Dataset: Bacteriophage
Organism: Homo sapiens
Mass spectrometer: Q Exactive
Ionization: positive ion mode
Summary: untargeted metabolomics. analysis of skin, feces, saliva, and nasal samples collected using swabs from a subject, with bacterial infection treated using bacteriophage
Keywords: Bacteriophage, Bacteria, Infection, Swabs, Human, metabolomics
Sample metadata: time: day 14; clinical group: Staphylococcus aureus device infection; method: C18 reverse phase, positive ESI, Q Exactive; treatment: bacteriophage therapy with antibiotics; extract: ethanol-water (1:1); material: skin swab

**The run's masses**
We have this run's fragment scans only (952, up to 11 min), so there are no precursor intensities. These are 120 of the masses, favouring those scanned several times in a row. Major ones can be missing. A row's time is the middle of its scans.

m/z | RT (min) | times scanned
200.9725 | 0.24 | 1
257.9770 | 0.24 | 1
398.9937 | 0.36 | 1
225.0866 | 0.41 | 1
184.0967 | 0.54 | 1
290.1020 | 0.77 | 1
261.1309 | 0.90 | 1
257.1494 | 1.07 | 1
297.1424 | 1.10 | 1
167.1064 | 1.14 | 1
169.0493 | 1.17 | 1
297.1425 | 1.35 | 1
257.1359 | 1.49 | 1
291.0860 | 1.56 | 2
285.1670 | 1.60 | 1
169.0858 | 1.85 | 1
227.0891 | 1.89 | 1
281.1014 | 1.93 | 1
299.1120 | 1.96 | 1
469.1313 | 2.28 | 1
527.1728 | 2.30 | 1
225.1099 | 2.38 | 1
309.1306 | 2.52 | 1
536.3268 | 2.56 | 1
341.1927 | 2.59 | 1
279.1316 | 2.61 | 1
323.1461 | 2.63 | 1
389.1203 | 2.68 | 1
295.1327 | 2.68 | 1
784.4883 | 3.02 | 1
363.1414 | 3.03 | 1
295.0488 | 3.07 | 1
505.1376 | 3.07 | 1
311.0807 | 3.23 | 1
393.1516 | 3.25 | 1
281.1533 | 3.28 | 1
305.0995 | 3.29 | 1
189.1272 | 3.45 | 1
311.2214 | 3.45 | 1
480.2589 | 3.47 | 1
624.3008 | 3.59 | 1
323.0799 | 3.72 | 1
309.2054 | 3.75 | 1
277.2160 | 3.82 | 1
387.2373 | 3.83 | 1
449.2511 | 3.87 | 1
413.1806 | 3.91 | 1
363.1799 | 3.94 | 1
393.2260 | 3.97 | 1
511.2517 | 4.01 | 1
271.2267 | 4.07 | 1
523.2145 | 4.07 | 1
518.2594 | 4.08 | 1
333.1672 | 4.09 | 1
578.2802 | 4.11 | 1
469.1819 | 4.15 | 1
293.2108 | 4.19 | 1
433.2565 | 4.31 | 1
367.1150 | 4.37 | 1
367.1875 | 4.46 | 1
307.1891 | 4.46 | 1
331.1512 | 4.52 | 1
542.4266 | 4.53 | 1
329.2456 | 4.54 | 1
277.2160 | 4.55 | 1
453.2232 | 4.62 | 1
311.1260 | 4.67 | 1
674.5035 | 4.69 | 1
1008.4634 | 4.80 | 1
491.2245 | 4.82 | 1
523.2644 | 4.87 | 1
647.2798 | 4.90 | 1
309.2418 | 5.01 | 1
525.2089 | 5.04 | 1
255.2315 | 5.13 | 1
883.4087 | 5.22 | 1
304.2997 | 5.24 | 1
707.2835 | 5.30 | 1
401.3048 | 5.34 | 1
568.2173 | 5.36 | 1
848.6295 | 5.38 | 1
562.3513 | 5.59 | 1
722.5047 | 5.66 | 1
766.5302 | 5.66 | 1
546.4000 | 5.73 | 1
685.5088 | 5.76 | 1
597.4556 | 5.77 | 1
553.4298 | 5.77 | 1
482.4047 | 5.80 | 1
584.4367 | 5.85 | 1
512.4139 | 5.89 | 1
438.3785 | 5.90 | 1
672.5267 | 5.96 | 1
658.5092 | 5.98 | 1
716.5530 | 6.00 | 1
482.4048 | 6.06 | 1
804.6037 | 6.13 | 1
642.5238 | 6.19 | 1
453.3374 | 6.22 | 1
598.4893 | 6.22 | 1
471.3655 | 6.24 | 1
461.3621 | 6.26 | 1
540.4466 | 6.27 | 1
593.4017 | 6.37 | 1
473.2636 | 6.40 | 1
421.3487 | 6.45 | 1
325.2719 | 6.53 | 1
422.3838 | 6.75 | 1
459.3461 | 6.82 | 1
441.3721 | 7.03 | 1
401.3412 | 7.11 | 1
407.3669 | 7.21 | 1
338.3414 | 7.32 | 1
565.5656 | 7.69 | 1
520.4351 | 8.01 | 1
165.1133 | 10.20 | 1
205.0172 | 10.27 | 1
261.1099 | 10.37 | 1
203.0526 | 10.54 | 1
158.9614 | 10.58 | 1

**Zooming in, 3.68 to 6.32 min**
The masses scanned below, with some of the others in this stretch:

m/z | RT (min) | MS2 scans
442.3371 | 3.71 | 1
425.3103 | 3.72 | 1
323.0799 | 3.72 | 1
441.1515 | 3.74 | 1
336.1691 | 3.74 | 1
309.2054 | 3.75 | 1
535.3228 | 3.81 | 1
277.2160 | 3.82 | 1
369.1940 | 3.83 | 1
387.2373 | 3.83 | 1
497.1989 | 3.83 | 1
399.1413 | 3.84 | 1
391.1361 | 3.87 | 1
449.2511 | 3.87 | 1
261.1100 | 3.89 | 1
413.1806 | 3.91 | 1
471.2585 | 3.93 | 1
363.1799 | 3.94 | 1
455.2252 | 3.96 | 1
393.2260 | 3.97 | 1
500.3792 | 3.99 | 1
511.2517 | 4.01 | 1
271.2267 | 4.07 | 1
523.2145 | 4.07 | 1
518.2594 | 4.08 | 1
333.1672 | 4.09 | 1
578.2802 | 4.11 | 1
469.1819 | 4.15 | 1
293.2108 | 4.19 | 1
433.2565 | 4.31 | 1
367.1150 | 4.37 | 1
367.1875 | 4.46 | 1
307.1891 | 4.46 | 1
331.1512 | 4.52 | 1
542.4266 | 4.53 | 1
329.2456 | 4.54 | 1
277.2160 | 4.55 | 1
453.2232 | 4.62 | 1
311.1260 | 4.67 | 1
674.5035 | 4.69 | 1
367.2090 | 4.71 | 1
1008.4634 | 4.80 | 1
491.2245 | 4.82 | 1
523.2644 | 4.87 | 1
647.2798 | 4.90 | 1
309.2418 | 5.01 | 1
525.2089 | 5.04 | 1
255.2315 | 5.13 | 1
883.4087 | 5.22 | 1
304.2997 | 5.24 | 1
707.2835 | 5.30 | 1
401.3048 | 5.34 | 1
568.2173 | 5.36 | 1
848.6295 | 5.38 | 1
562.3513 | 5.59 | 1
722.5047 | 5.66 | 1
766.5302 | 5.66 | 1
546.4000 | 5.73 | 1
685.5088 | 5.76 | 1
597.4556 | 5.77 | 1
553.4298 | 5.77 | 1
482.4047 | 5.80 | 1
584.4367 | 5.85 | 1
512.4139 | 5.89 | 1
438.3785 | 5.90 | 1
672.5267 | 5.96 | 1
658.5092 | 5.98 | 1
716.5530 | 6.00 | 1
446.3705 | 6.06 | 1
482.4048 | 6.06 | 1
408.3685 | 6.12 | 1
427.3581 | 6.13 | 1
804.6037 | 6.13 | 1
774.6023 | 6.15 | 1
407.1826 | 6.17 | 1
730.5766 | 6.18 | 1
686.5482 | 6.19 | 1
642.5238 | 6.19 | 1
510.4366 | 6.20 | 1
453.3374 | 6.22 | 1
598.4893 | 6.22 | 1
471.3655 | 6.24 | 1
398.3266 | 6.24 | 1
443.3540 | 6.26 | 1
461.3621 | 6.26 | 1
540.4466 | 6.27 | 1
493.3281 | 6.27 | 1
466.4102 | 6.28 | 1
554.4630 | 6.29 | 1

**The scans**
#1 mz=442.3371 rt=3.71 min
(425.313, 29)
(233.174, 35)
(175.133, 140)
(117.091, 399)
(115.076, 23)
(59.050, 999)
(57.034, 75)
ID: Likely PPG (7), CC(O)COC(C)COC(C)COC(C)COC(C)COC(C)COC(C)CO (C21H44O8, [M+NH4]+).
Candidates for C21H44O8 [M+NH4]+, with the chance of each: PPG (7), CC(O)COC(C)COC(C)COC(C)COC(C)COC(C)COC(C)CO 86%; CC(O)COCC(C)OCC(C)OCC(C)OCC(C)OCC(C)OCC(C)O 3%; not listed 11%
Fragment ions: m/z 175.133 C9H19O3+; m/z 117.091 C6H13O2+; m/z 59.050 C3H7O+; m/z 57.034 C3H5O+

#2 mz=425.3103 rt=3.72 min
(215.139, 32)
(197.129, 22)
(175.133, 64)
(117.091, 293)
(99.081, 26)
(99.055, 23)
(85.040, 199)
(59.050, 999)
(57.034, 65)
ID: Appears at about the same time as scan 1, and the two masses fit one molecule, C21H44O8, as [M+NH4]+ there and [M+H]+ here. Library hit: PPG (7); C21H44O8; [M+H]+; C(C)(COC(C)COC(C)COC(C)COC(C)COC(C)CO)OCC(C)O.
Fragment ions: m/z 175.133 C9H19O3+; m/z 117.091 C6H13O2+; m/z 99.081 C6H11O+; m/z 59.050 C3H7O+; m/z 57.034 C3H5O+

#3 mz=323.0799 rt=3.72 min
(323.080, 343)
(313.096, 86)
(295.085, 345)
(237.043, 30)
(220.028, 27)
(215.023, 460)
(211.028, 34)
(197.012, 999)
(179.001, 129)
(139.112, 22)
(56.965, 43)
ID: Likely metal adduct ion.

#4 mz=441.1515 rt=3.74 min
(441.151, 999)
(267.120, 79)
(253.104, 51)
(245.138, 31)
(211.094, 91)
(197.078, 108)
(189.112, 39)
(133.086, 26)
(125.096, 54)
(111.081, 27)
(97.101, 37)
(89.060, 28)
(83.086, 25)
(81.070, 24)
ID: Likely formula C22H26O8 ([M+Na]+, ion C22H26NaO8+).
Fragment ions: m/z 441.151 C22H26NaO8+ precursor; m/z 267.120 C12H20NaO5+; m/z 253.104 C11H18NaO5+; m/z 245.138 C12H21O5+; m/z 211.094 C9H16NaO4+; m/z 197.078 C8H14NaO4+; m/z 189.112 C9H17O4+; m/z 133.086 C6H13O3+; m/z 125.096 C8H13O+; m/z 111.081 C7H11O+; m/z 97.101 C7H13+; m/z 89.060 C4H9O2+; m/z 83.086 C6H11+; m/z 81.070 C6H9+

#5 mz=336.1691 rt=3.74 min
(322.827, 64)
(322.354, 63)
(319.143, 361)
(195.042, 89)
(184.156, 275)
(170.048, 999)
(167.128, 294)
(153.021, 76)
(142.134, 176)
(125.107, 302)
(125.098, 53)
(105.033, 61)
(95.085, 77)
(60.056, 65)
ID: Mass differences fit NH3 to 319.143. Fragments with one fitting formula: 167.128 C8H15N4+, 142.134 C7H16N3+, 125.107 C7H13N2+, 95.085 C7H11+. Tentative formulas, best first: C12H26N5O4S+, score 0.38.

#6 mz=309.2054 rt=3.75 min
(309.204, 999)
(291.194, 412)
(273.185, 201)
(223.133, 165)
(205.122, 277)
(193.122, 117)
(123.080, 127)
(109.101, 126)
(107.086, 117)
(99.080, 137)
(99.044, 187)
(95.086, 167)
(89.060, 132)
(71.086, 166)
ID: Composition C18H29O4+; not identified further.
Fragment ions: m/z 309.204 C18H29O4+ precursor; m/z 273.185 C18H25O2+ loss of 2 H2O; m/z 223.133 C13H19O3+ loss of C5H10O; m/z 205.122 C13H17O2+; m/z 193.122 C12H17O2+; m/z 123.080 C8H11O+; m/z 109.101 C8H13+; m/z 107.086 C8H11+; m/z 99.080 C6H11O+; m/z 99.044 C5H7O2+; m/z 95.086 C7H11+; m/z 71.086 C5H11+

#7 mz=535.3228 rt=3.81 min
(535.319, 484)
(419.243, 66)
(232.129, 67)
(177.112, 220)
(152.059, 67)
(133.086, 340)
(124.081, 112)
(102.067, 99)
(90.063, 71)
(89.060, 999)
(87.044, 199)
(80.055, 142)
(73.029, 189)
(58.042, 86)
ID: Tentative composition C28H48NaO8+. A better scan would help confirm this.
Fragment ions: m/z 535.319 C28H48NaO8+ precursor; m/z 87.044 C4H7O2+; m/z 73.029 C3H5O2+

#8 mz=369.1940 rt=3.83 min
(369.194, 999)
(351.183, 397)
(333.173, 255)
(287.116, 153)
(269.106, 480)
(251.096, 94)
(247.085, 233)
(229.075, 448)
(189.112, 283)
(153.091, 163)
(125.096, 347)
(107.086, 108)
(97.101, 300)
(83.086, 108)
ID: Mass differences fit H2O to 351.183, 2 H2O to 333.173. Fragments with one fitting formula: 153.091 C9H13O2+, 125.096 C8H13O+, 107.086 C8H11+, 97.101 C7H13+, 83.086 C6H11+. Tentative formulas, best first: C16H33O7S+, score 0.45.

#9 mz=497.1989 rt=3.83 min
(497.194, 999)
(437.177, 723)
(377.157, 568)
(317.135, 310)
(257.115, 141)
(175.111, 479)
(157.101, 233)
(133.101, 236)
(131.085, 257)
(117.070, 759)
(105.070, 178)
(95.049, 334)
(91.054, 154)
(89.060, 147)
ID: Mass differences fit C2H4O2 to 437.177, C6H12O6 to 317.135. Fragments with one fitting formula: 157.101 C12H13+, 133.101 C10H13+, 131.085 C10H11+, 117.070 C9H9+, 105.070 C8H9+, 95.049 C6H7O+, 91.054 C7H7+, 89.060 C4H9O2+. Possible markers: 91.054 (benzyl or tropylium), 89.060 (polyethylene glycol unit). Tentative formulas, best first: C22H34NaO11+, score 0.43; C28H33O6S+, score 0.39.

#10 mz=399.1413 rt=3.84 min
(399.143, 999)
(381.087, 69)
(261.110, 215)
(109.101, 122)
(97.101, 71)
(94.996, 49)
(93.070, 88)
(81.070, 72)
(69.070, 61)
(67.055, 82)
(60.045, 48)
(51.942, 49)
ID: Likely formula C20H24O7 ([M+Na]+, ion C20H24NaO7+).
Candidates for C20H24O7 [M+Na]+, with the chance of each: Tripdiolide, CC(C)C12OC1C1OC13C1(C)CC(O)C4=C(COC4=O)C1CC1OC13C2O 28%; not listed 72%
Fragment ions: m/z 399.143 C20H24NaO7+ precursor; m/z 261.110 C13H18NaO4+; m/z 109.101 C8H13+; m/z 97.101 C7H13+; m/z 93.070 C7H9+; m/z 81.070 C6H9+; m/z 69.070 C5H9+; m/z 67.055 C5H7+

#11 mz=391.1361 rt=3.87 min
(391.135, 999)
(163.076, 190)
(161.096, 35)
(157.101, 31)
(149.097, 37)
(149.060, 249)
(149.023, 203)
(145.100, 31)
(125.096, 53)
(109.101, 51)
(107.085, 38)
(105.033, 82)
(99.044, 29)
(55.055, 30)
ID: Tentative composition C18H24NaO8+. A better scan would help confirm this.
Fragment ions: m/z 391.135 C18H24NaO8+ precursor; m/z 163.076 C10H11O2+; m/z 161.096 C11H13O+; m/z 157.101 C12H13+; m/z 149.097 C10H13O+; m/z 149.060 C9H9O2+; m/z 149.023 C8H5O3+; m/z 145.100 C11H13+; m/z 125.096 C8H13O+; m/z 109.101 C8H13+; m/z 107.085 C8H11+; m/z 105.033 C7H5O+; m/z 99.044 C5H7O2+; m/z 55.055 C4H7+

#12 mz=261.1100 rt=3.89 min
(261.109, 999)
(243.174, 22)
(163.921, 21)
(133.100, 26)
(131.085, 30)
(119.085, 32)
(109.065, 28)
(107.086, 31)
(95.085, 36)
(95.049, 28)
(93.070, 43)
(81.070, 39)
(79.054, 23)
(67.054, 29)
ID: Tentative composition C13H18NaO4+. This ion alone may not settle the call.
Fragment ions: m/z 261.109 C13H18NaO4+ precursor; m/z 133.100 C10H13+; m/z 131.085 C10H11+; m/z 119.085 C9H11+; m/z 109.065 C7H9O+; m/z 107.086 C8H11+; m/z 95.085 C7H11+; m/z 95.049 C6H7O+; m/z 93.070 C7H9+; m/z 81.070 C6H9+; m/z 79.054 C6H7+; m/z 67.054 C5H7+

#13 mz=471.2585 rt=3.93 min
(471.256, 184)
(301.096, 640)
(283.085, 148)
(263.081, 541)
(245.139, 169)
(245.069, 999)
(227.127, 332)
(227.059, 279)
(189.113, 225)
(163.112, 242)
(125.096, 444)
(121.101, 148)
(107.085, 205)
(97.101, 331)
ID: Likely formula C24H38O9 ([M+H]+, ion C24H39O9+).

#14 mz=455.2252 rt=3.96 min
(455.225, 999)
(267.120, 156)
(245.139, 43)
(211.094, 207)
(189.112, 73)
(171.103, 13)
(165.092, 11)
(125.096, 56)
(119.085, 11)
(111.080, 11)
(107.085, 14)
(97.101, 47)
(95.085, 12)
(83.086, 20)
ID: Tentative composition C21H36NaO9+.
Fragment ions: m/z 455.225 C21H36NaO9+ precursor; m/z 267.120 C12H20NaO5+; m/z 245.139 C12H21O5+; m/z 211.094 C9H16NaO4+; m/z 189.112 C9H17O4+; m/z 165.092 C10H13O2+; m/z 125.096 C8H13O+; m/z 119.085 C9H11+; m/z 111.080 C7H11O+; m/z 107.085 C8H11+; m/z 97.101 C7H13+; m/z 95.085 C7H11+; m/z 83.086 C6H11+

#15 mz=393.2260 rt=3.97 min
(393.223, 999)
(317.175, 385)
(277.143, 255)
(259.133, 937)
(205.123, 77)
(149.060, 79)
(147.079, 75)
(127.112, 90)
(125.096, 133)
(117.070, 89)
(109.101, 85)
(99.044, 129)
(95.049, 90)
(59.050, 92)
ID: Fragments with one fitting formula: 127.112 C8H15O+, 125.096 C8H13O+, 117.070 C9H9+, 109.101 C8H13+, 99.044 C5H7O2+, 95.049 C6H7O+, 59.050 C3H7O+. Tentative formulas, best first: C22H33O6+, score 0.44.

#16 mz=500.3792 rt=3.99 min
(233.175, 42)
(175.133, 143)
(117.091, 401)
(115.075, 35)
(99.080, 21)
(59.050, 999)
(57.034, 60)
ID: Likely PPG (8), CC(O)COC(C)COC(C)COC(C)COC(C)COC(C)COC(C)COC(C)CO (C24H50O9, [M+NH4]+). Class: Organooxygen compounds.
Candidates for C24H50O9 [M+NH4]+, with the chance of each: PPG (8), CC(O)COC(C)COC(C)COC(C)COC(C)COC(C)COC(C)COC(C)CO 72%; CC(O)COC(C)COC(C)COC(C)COCC(C)OCC(C)OCC(C)OCC(C)O 6%; not listed 22%
Fragment ions: m/z 233.175 C12H25O4+; m/z 175.133 C9H19O3+; m/z 117.091 C6H13O2+; m/z 59.050 C3H7O+; m/z 57.034 C3H5O+

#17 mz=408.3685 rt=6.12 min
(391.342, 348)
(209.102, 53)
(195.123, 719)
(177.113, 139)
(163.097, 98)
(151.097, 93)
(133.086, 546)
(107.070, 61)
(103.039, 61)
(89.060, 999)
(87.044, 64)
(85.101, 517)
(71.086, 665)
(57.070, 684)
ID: [M+NH4]+ of C22H46O5; a weak lead is 2-[2-[2-(2-tetradecoxyethoxy)ethoxy]ethoxy]ethanol, CCCCCCCCCCCCCCOCCOCCOCCOCCO or something close to it.
Fragment ions: m/z 391.342 C22H47O5+ loss of NH3; m/z 195.123 C8H19O5+; m/z 163.097 C7H15O4+; m/z 151.097 C6H15O4+; m/z 107.070 C4H11O3+; m/z 103.039 C4H7O3+; m/z 87.044 C4H7O2+; m/z 85.101 C6H13+; m/z 71.086 C5H11+; m/z 57.070 C4H9+

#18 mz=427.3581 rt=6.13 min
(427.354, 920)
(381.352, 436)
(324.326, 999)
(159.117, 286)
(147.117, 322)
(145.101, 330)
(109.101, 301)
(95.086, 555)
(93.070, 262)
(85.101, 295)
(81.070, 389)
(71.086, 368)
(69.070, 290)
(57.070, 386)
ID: Composition C29H47O2+; not identified further. A better scan would help confirm this.
Fragment ions: m/z 427.354 C29H47O2+ precursor; m/z 381.352 C28H45+ loss of CH2O2; m/z 159.117 C12H15+; m/z 147.117 C11H15+; m/z 145.101 C11H13+; m/z 109.101 C8H13+; m/z 95.086 C7H11+; m/z 93.070 C7H9+; m/z 85.101 C6H13+; m/z 81.070 C6H9+; m/z 71.086 C5H11+; m/z 69.070 C5H9+; m/z 57.070 C4H9+

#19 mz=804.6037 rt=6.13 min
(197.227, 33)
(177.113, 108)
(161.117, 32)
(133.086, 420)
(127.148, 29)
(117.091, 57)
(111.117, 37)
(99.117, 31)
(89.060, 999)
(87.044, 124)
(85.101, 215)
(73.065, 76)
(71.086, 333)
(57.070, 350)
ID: [M+NH4]+ of C40H82O14; a weak lead is CCCCCCCCCCCCCCOCCOCCOCCOCCOCCOCCOCCOCCOCCOCCOCCOCCOCCO or something close to it.
Fragment ions: m/z 177.113 C8H17O4+; m/z 133.086 C6H13O3+; m/z 117.091 C6H13O2+; m/z 89.060 C4H9O2+; m/z 87.044 C4H7O2+; m/z 85.101 C6H13+; m/z 73.065 C4H9O+; m/z 71.086 C5H11+; m/z 57.070 C4H9+

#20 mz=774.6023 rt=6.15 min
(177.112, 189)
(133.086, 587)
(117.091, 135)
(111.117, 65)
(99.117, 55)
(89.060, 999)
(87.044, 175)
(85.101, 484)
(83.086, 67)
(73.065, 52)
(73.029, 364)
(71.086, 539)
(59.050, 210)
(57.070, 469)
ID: Fragments with one fitting formula: 133.086 C6H13O3+, 117.091 C6H13O2+, 111.117 C8H15+, 99.117 C7H15+, 89.060 C4H9O2+, 87.044 C4H7O2+, 85.101 C6H13+, 83.086 C6H11+, 73.065 C4H9O+, 73.029 C3H5O2+, 71.086 C5H11+, 57.070 C4H9+. Possible markers: 133.086 (polyethylene glycol unit), 89.060 (polyethylene glycol unit).

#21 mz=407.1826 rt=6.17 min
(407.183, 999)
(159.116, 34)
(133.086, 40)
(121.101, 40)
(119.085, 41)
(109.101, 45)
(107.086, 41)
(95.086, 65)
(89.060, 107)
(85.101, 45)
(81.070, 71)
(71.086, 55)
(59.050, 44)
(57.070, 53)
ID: Tentative composition C23H28NaO5+. A better scan would help confirm this.
Fragment ions: m/z 407.183 C23H28NaO5+ precursor; m/z 159.116 C12H15+; m/z 121.101 C9H13+; m/z 119.085 C9H11+; m/z 109.101 C8H13+; m/z 107.086 C8H11+; m/z 95.086 C7H11+; m/z 85.101 C6H13+; m/z 81.070 C6H9+; m/z 71.086 C5H11+; m/z 59.050 C3H7O+; m/z 57.070 C4H9+

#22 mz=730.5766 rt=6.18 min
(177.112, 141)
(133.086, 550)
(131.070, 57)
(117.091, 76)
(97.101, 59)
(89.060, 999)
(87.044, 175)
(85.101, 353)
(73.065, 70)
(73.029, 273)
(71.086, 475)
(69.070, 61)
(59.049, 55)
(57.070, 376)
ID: Fragments with one fitting formula: 133.086 C6H13O3+, 131.070 C6H11O3+, 117.091 C6H13O2+, 97.101 C7H13+, 89.060 C4H9O2+, 87.044 C4H7O2+, 85.101 C6H13+, 73.065 C4H9O+, 73.029 C3H5O2+, 71.086 C5H11+, 69.070 C5H9+, 59.049 C3H7O+, 57.070 C4H9+. Possible markers: 133.086 (polyethylene glycol unit), 89.060 (polyethylene glycol unit).

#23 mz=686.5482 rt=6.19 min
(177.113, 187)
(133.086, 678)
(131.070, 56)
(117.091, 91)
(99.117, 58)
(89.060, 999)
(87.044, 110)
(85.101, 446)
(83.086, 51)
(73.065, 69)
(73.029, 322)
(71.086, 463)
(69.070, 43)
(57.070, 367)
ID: Fragments with one fitting formula: 133.086 C6H13O3+, 131.070 C6H11O3+, 117.091 C6H13O2+, 99.117 C7H15+, 89.060 C4H9O2+, 87.044 C4H7O2+, 85.101 C6H13+, 83.086 C6H11+, 73.065 C4H9O+, 73.029 C3H5O2+, 71.086 C5H11+, 57.070 C4H9+. Possible markers: 133.086 (polyethylene glycol unit), 89.060 (polyethylene glycol unit).

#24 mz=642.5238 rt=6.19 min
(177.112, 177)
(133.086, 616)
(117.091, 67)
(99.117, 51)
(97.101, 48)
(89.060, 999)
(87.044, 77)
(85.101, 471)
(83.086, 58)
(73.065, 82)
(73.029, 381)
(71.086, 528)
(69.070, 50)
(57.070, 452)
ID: Fragments with one fitting formula: 133.086 C6H13O3+, 117.091 C6H13O2+, 99.117 C7H15+, 89.060 C4H9O2+, 87.044 C4H7O2+, 85.101 C6H13+, 83.086 C6H11+, 73.065 C4H9O+, 73.029 C3H5O2+, 71.086 C5H11+, 69.070 C5H9+, 57.070 C4H9+. Possible markers: 133.086 (polyethylene glycol unit), 89.060 (polyethylene glycol unit).

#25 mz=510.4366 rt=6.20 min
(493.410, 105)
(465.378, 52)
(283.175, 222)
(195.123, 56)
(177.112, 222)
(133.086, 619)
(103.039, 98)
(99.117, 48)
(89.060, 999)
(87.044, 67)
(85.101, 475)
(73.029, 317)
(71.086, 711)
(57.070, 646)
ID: [M+NH4]+ of C27H56O7; a weak lead is CCCCCCCCCCCCCCCOCCOCCOCCOCCOCCOCCO or something close to it.
Fragment ions: m/z 493.410 C27H57O7+ loss of NH3; m/z 465.378 C25H53O7+ loss of C2H7N; m/z 283.175 C12H27O7+; m/z 195.123 C8H19O5+; m/z 103.039 C4H7O3+; m/z 99.117 C7H15+; m/z 87.044 C4H7O2+; m/z 85.101 C6H13+; m/z 73.029 C3H5O2+; m/z 71.086 C5H11+; m/z 57.070 C4H9+

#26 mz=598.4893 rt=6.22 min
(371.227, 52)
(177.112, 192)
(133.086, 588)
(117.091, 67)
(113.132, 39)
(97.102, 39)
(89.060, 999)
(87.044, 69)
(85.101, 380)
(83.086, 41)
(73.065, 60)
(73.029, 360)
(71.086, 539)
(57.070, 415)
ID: [M+NH4]+ of C31H64O9; a weak lead is CCCCCCCCCCCCCCCOCCOCCOCCOCCOCCOCCOCCOCCO or something close to it. Class: Organooxygen compounds.
Fragment ions: m/z 371.227 C16H35O9+; m/z 117.091 C6H13O2+; m/z 87.044 C4H7O2+; m/z 85.101 C6H13+; m/z 83.086 C6H11+; m/z 73.065 C4H9O+; m/z 73.029 C3H5O2+; m/z 71.086 C5H11+; m/z 57.070 C4H9+

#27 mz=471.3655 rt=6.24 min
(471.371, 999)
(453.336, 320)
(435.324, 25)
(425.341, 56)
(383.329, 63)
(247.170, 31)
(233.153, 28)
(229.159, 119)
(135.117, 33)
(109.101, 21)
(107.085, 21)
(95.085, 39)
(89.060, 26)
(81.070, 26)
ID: Fragments with one fitting formula: 135.117 C10H15+, 109.101 C8H13+, 107.085 C8H11+, 95.085 C7H11+, 89.060 C4H9O2+, 81.070 C6H9+.

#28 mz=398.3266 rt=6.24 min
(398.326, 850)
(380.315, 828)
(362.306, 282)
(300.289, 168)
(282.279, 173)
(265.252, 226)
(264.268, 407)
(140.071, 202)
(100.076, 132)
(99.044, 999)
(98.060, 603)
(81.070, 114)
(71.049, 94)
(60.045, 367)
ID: Tentative composition C23H44NO4+.
Fragment ions: m/z 398.326 C23H44NO4+ precursor; m/z 380.315 C23H42NO3+ loss of H2O; m/z 362.306 C23H40NO2+ loss of 2 H2O; m/z 300.289 C18H38NO2+ loss of C5H6O2; m/z 282.279 C18H36NO+; m/z 265.252 C18H33O+; m/z 264.268 C18H34N+; m/z 140.071 C7H10NO2+; m/z 100.076 C5H10NO+; m/z 99.044 C5H7O2+; m/z 98.060 C5H8NO+; m/z 81.070 C6H9+; m/z 71.049 C4H7O+; m/z 60.045 C2H6NO+

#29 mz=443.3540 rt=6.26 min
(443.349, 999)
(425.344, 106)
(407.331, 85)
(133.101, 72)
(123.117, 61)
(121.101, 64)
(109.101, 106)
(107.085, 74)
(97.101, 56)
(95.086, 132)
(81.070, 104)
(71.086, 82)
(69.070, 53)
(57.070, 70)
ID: Mass differences fit H2O to 425.344. Fragments with one fitting formula: 133.101 C10H13+, 123.117 C9H15+, 121.101 C9H13+, 109.101 C8H13+, 107.085 C8H11+, 97.101 C7H13+, 95.086 C7H11+, 81.070 C6H9+, 71.086 C5H11+, 69.070 C5H9+, 57.070 C4H9+. Tentative formulas, best first: C26H51O3S+, score 0.15.

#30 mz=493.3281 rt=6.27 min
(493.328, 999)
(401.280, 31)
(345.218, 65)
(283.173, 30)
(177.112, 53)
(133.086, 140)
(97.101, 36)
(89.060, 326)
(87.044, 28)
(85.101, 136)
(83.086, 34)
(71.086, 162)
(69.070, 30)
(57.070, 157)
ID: Tentative composition C30H46NaO4+. This ion alone may not settle the call.
Fragment ions: m/z 493.328 C30H46NaO4+ precursor; m/z 345.218 C23H30NaO+; m/z 97.101 C7H13+; m/z 87.044 C4H7O2+; m/z 85.101 C6H13+; m/z 83.086 C6H11+; m/z 71.086 C5H11+; m/z 69.070 C5H9+; m/z 57.070 C4H9+

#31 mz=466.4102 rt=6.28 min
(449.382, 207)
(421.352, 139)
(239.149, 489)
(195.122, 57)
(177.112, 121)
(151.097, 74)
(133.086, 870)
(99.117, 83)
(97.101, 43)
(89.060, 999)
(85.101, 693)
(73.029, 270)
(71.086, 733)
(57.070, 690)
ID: [M+NH4]+ of C25H52O6; a weak lead is CCCCCCCCCCCCCCCOCCOCCOCCOCCOCCO or something close to it.
Fragment ions: m/z 449.382 C25H53O6+ loss of NH3; m/z 421.352 C23H49O6+ loss of C2H7N; m/z 239.149 C10H23O6+; m/z 195.122 C8H19O5+; m/z 151.097 C6H15O4+; m/z 99.117 C7H15+; m/z 97.101 C7H13+; m/z 85.101 C6H13+; m/z 73.029 C3H5O2+; m/z 71.086 C5H11+; m/z 57.070 C4H9+

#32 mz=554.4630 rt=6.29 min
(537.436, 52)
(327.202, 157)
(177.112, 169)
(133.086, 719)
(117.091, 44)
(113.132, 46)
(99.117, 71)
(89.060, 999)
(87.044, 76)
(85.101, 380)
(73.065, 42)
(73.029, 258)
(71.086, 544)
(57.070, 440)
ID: [M+NH4]+ of C29H60O8; a weak lead is CCCCCCCCCCCCCCCOCCOCCOCCOCCOCCOCCOCCO or something close to it.
Fragment ions: m/z 537.436 C29H61O8+ loss of NH3; m/z 327.202 C14H31O8+; m/z 117.091 C6H13O2+; m/z 113.132 C8H17+; m/z 99.117 C7H15+; m/z 87.044 C4H7O2+; m/z 85.101 C6H13+; m/z 73.065 C4H9O+; m/z 73.029 C3H5O2+; m/z 71.086 C5H11+; m/z 57.070 C4H9+

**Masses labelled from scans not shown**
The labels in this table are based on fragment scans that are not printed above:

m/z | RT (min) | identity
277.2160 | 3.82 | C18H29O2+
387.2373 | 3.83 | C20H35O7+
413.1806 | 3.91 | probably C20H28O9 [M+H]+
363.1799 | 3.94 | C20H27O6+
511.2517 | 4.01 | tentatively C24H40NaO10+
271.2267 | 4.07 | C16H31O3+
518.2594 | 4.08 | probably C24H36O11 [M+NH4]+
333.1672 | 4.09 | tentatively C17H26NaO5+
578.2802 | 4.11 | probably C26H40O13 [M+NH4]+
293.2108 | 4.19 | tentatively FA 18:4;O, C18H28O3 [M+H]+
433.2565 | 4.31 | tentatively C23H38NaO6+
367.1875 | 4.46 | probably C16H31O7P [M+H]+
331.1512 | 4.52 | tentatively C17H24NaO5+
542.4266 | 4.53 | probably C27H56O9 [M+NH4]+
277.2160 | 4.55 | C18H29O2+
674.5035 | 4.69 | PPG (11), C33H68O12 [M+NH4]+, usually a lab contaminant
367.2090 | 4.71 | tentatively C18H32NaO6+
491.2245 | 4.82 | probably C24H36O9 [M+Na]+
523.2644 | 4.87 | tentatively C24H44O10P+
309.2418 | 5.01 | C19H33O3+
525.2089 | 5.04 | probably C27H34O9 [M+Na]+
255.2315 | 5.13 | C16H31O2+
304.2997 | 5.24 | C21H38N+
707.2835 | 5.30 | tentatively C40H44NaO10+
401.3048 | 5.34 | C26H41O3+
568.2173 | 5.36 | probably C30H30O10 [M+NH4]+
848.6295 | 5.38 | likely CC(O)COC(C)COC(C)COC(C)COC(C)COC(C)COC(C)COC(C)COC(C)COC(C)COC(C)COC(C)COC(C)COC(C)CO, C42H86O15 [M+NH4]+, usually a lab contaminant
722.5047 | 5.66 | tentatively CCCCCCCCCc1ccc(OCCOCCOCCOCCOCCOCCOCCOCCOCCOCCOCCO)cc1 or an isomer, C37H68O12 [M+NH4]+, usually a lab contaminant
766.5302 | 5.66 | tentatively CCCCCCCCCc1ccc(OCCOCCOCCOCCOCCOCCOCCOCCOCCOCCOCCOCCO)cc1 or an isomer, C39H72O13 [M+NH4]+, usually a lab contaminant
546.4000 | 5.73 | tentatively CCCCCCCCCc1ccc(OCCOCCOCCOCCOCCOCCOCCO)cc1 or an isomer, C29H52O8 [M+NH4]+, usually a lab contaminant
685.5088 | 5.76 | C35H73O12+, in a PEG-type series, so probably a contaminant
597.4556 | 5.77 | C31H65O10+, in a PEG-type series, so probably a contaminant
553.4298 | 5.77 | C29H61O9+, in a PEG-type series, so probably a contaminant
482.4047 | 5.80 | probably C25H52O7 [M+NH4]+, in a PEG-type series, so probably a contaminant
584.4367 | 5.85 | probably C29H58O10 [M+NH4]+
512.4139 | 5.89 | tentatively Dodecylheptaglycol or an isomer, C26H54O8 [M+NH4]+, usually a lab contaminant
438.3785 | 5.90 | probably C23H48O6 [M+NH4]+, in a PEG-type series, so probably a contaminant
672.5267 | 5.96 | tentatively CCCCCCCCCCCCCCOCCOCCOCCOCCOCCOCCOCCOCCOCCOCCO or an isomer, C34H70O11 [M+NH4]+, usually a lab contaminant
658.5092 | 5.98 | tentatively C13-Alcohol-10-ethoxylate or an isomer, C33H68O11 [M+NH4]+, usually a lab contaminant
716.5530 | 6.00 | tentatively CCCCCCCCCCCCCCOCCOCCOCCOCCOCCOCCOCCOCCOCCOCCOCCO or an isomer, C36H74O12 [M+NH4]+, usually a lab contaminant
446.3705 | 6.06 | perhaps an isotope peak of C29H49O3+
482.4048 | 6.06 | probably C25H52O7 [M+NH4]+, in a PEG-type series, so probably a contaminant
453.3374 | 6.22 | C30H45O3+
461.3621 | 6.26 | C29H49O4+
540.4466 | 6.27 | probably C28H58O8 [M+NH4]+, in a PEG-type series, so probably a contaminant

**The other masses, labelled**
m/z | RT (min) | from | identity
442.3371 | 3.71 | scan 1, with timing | probably [M+NH4]+ of the molecule that gives 425.3103 (putatively PPG (7)), usually a lab contaminant
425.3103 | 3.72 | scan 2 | putatively PPG (7), C21H44O8 [M+H]+, usually a lab contaminant
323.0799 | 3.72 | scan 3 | probably a metal adduct ion
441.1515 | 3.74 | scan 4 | probably C22H26O8 [M+Na]+
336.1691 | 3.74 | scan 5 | unlabelled
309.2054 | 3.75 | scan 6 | C18H29O4+
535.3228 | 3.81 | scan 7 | tentatively C28H48NaO8+
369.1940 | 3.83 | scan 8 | unlabelled
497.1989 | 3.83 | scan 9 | unlabelled
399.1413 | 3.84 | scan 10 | probably C20H24O7 [M+Na]+
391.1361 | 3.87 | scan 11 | tentatively C18H24NaO8+
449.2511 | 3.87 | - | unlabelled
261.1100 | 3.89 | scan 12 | tentatively C13H18NaO4+
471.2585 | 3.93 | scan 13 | probably C24H38O9 [M+H]+
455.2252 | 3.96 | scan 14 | tentatively C21H36NaO9+
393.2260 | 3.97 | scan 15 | unlabelled
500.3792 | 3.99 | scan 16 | likely PPG (8), C24H50O9 [M+NH4]+, usually a lab contaminant
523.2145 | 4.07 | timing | probably [M+Na]+ of the molecule that gives 518.2594 (C24H36O11)
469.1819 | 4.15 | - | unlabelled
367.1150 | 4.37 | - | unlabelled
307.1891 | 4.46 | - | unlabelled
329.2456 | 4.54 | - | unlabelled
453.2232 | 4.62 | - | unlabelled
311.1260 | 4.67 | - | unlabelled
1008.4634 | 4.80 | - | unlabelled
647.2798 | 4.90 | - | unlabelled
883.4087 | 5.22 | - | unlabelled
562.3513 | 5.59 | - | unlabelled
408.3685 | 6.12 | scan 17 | tentatively 2-[2-[2-(2-tetradecoxyethoxy)ethoxy]ethoxy]ethanol or an isomer, C22H46O5 [M+NH4]+, usually a lab contaminant
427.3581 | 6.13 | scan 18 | probably C29H47O2+
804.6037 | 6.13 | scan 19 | tentatively CCCCCCCCCCCCCCOCCOCCOCCOCCOCCOCCOCCOCCOCCOCCOCCOCCOCCO or an isomer, C40H82O14 [M+NH4]+, usually a lab contaminant
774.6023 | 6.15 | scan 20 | unlabelled
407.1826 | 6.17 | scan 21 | tentatively C23H28NaO5+
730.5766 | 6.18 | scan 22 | unlabelled
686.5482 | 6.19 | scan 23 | unlabelled
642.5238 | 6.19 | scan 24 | unlabelled
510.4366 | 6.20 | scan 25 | tentatively CCCCCCCCCCCCCCCOCCOCCOCCOCCOCCOCCO or an isomer, C27H56O7 [M+NH4]+, usually a lab contaminant
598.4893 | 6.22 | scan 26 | tentatively CCCCCCCCCCCCCCCOCCOCCOCCOCCOCCOCCOCCOCCO or an isomer, C31H64O9 [M+NH4]+, usually a lab contaminant
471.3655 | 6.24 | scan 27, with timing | probably [M+Na]+ of the molecule that gives 466.4102 (tentatively CCCCCCCCCCCCCCCOCCOCCOCCOCCOCCO or an isomer), usually a lab contaminant
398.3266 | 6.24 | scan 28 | tentatively C23H44NO4+
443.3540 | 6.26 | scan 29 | unlabelled
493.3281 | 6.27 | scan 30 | tentatively C30H46NaO4+
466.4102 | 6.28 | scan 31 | tentatively CCCCCCCCCCCCCCCOCCOCCOCCOCCOCCO or an isomer, C25H52O6 [M+NH4]+, usually a lab contaminant
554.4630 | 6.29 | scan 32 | tentatively CCCCCCCCCCCCCCCOCCOCCOCCOCCOCCOCCOCCO or an isomer, C29H60O8 [M+NH4]+, usually a lab contaminant

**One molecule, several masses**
- At 3.72 min, 2 masses probably come from one molecule, putatively PPG (7) (C21H44O8), usually a lab contaminant: 425.3103 [M+H]+ and 442.3371 [M+NH4]+.
- At 4.08 min, 2 masses probably come from one molecule, C24H36O11: 518.2594 [M+NH4]+ and 523.2145 [M+Na]+.
- At 6.28 min, 2 masses probably come from one molecule, tentatively CCCCCCCCCCCCCCCOCCOCCOCCOCCOCCO or an isomer (C25H52O6), usually a lab contaminant: 466.4102 [M+NH4]+ and 471.3655 [M+Na]+.